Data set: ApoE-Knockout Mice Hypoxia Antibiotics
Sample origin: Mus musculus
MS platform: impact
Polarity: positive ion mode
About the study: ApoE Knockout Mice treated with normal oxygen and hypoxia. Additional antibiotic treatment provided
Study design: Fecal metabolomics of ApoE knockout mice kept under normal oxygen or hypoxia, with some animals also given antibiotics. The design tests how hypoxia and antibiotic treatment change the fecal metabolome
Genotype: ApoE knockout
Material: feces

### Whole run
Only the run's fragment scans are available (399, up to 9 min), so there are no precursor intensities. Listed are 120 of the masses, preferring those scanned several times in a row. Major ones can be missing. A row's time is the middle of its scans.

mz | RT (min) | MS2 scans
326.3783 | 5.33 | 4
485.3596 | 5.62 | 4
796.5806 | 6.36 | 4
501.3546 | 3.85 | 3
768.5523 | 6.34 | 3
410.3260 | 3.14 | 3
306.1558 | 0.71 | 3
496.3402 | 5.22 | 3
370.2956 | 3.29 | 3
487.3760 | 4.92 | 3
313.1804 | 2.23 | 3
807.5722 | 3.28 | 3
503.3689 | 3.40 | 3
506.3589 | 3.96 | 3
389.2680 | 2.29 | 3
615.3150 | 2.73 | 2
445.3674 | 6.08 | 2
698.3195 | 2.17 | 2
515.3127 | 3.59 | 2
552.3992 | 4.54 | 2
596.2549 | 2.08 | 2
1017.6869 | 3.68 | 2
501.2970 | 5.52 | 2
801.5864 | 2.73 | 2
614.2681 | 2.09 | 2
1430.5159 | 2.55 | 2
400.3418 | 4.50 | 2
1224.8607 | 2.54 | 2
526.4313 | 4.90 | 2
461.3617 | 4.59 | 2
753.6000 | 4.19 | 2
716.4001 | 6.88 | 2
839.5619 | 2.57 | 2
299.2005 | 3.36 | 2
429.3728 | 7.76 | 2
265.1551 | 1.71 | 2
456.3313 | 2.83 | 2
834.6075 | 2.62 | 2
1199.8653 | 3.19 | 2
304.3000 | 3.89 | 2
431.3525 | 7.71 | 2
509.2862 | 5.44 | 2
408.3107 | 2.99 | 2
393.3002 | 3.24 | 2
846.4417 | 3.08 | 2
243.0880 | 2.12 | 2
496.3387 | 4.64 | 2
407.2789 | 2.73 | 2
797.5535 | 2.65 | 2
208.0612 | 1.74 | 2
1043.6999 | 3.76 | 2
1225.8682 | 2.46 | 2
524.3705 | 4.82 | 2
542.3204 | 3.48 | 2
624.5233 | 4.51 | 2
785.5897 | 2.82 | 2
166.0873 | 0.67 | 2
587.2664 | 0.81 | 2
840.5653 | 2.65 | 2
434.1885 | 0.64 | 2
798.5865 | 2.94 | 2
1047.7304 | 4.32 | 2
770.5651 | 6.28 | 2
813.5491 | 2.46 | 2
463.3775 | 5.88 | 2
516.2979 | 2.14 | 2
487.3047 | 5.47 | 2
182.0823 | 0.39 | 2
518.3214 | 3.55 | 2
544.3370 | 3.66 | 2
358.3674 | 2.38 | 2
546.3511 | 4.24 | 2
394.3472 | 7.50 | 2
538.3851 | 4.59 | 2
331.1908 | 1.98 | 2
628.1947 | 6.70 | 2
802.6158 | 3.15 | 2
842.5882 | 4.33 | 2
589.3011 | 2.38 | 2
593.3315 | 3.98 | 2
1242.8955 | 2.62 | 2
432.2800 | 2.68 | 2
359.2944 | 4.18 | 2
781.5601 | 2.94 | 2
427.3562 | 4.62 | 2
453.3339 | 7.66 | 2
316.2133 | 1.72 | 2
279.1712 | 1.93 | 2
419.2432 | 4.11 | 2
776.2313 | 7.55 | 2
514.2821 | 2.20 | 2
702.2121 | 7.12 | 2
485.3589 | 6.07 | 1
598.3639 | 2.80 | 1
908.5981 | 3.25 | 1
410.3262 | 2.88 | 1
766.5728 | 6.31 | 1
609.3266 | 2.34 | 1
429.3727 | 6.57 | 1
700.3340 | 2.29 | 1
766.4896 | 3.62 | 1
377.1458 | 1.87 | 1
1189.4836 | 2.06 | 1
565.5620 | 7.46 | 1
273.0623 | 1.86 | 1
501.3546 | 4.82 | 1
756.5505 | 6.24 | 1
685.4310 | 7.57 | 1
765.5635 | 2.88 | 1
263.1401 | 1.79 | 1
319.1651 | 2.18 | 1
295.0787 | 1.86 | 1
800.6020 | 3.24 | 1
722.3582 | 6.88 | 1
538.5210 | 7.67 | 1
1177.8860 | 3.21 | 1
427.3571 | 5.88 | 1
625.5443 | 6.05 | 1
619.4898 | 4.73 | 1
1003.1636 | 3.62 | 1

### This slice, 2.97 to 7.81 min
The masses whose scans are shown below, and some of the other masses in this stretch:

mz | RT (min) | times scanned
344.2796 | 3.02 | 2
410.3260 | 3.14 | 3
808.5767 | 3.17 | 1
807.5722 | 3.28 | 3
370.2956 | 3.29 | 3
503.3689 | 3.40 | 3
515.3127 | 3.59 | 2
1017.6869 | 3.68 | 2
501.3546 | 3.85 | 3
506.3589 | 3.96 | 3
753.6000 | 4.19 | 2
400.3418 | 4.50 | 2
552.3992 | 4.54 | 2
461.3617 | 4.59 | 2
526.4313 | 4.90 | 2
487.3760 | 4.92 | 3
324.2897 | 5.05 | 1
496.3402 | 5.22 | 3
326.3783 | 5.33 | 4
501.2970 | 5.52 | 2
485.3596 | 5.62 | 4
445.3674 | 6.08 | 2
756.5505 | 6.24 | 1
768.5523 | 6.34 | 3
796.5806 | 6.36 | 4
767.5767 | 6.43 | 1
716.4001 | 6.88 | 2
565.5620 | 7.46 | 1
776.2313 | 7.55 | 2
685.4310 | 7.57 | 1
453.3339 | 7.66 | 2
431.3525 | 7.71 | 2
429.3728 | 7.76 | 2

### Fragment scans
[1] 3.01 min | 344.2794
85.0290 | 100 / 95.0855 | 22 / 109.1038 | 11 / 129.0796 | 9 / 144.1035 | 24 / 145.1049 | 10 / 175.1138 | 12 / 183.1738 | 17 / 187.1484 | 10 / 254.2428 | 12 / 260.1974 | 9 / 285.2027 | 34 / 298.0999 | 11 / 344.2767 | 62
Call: By mass alone: 95.0855 C7H11+, 85.0290 C4H5O2+.

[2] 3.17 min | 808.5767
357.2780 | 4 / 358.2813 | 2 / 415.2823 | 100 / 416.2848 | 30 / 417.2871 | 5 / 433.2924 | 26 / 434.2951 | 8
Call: Tentative composition C48H80NaO8+. What was isolated is the M+1 isotope of that ion. Estimated probability 0.87.

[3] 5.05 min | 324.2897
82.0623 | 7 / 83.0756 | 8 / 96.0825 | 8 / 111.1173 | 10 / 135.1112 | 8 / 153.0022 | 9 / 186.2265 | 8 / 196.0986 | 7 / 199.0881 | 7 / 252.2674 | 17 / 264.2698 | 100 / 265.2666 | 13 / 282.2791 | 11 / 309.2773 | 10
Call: Ion formula C20H38NO2+; adduct and structure open. Estimated probability 0.98.
Peak assignments:
  111.1173 = C8H15+
  264.2698 = C18H34N+ (C2H4O2 lost)
  282.2791 = C18H36NO+ (C2H2O lost)

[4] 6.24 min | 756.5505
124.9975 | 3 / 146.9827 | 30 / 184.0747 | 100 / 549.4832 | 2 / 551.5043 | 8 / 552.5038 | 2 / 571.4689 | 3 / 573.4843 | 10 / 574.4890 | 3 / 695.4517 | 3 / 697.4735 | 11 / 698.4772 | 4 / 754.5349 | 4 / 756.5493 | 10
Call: Likely formula C42H78NO8P ([M+H]+, ion C42H79NO8P+). Estimated probability 0.87. Class: Glycerophospholipids.
Peak assignments:
  184.0747 = C5H15NO4P+
  551.5043 = C35H67O4+
  756.5493 = precursor

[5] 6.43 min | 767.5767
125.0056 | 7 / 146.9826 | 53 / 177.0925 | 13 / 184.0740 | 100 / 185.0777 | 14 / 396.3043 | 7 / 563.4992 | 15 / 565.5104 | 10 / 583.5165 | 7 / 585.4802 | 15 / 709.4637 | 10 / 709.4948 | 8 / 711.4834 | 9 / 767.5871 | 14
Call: Ion formula C44H81NO7P+; adduct and structure open. What was isolated is the M+1 isotope of that ion. Estimated probability 0.91.

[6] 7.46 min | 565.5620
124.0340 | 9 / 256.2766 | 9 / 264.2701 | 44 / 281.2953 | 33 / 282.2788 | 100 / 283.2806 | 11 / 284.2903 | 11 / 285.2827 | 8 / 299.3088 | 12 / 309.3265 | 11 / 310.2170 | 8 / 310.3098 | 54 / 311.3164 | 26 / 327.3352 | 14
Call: [M+H]+ of C36H72N2O2; probably N-[2-(hexadecanoylamino)ethyl]octadecanamide, CCCCCCCCCCCCCCCCCC(=O)NCCNC(=O)CCCCCCCCCCCCCCC or a near isomer. Estimated probability 0.71.
Peak assignments:
  264.2701 = C18H34N+
  281.2953 = C18H37N2+
  282.2788 = C18H36NO+
  309.3265 = C20H41N2+
  310.3098 = C20H40NO+

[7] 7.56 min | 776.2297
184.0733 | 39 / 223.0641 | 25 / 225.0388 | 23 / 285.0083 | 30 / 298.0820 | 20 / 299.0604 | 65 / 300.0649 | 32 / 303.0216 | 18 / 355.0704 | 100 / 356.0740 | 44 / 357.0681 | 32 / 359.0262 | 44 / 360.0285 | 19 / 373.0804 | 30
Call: Likely siloxane background ion. Estimated probability 0.95.

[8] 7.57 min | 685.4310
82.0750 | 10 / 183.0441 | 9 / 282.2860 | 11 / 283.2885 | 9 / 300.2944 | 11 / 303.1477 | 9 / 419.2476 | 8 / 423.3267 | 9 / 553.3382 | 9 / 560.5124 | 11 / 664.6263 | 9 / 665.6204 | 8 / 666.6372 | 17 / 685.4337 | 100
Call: Tentative composition C42H63NaO4P+. Another ion of the same compound would help confirm this.

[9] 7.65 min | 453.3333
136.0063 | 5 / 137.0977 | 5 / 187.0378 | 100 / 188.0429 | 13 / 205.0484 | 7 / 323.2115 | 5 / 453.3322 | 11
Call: Tentative composition C28H46NaO3+. Estimated probability 0.58.
Peak assignments:
  187.0378 = C9H8NaO3+
  453.3322 = precursor
Possible structures for C28H46O3 [M+Na]+ (probability):
  Cc1c(O)cc2c(c1C=O)OC(C)(CCCC(C)CCCC(C)CCCC(C)C)CC2 0.11
  Cc1cc(O)c(C=O)c2c1OC(C)(CCCC(C)CCCC(C)CCCC(C)C)CC2 0.10
  CC(=O)c1c(O)ccc2c1OC(C)(CCCC(C)CCCC(C)CCCC(C)C)CC2 0.06
  CC(=O)c1cc2c(cc1O)OC(C)(CCCC(C)CCCC(C)CCCC(C)C)CC2 0.04
  not listed 0.69

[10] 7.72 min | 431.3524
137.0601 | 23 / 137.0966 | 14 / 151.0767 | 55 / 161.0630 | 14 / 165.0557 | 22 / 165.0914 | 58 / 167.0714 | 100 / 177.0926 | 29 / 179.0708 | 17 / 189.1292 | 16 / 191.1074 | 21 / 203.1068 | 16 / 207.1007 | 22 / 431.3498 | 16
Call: Tentative composition C28H47O3+. This scan alone may not settle the call. Estimated probability 0.78.
Peak assignments:
  137.0601 = C8H9O2+
  137.0966 = C9H13O+
  151.0767 = C9H11O2+
  165.0557 = C9H9O3+
  165.0914 = C10H13O2+
  167.0714 = C9H11O3+
  177.0926 = C11H13O2+
  179.0708 = C10H11O3+
  189.1292 = C13H17O+
  191.1074 = C12H15O2+
  203.1068 = C13H15O2+
  207.1007 = C12H15O3+
  431.3498 = precursor

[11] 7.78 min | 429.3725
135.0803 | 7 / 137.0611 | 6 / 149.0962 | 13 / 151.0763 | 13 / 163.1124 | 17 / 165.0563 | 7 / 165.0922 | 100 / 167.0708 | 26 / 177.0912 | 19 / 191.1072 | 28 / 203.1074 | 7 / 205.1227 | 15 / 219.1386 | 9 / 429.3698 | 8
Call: Tentative composition C29H49O2+. Estimated probability 0.58.
Peak assignments:
  135.0803 = C9H11O+
  137.0611 = C8H9O2+
  149.0962 = C10H13O+
  151.0763 = C9H11O2+
  163.1124 = C11H15O+
  165.0922 = C10H13O2+
  177.0912 = C11H13O2+
  191.1072 = C12H15O2+
  203.1074 = C13H15O2+
  205.1227 = C13H17O2+
  219.1386 = C14H19O2+
  429.3698 = precursor

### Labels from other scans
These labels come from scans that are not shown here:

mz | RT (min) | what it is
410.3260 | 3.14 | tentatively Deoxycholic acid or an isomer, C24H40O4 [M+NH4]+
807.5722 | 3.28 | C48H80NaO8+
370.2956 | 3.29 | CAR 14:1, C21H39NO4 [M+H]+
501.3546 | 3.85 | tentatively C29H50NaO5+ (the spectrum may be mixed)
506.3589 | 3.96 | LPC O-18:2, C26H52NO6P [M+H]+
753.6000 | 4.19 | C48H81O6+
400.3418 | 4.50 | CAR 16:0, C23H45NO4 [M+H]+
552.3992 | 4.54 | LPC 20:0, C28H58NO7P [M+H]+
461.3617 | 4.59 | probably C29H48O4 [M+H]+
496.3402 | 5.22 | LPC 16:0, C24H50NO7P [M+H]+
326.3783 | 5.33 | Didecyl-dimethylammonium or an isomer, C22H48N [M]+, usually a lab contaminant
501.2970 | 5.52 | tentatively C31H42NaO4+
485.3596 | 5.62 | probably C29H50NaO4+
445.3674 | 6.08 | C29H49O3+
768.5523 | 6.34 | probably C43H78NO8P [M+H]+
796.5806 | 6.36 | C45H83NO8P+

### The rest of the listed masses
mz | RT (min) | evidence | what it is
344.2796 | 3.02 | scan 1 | no label
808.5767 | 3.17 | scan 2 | perhaps an isotope peak of C48H80NaO8+
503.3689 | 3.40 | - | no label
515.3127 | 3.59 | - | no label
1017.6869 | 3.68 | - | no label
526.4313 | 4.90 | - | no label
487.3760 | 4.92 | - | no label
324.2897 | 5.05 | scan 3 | C20H38NO2+
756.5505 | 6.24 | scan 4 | probably C42H78NO8P [M+H]+
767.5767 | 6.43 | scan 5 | perhaps an isotope peak of C44H81NO7P+
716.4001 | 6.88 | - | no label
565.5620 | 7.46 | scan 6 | likely N-[2-(hexadecanoylamino)ethyl]octadecanamide or an isomer, C36H72N2O2 [M+H]+, usually a lab contaminant
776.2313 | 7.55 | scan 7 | probably a siloxane background ion
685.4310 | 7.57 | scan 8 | tentatively C42H63NaO4P+
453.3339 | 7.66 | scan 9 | tentatively C28H46NaO3+
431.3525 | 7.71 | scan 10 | tentatively C28H47O3+
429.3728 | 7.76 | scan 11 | tentatively C29H49O2+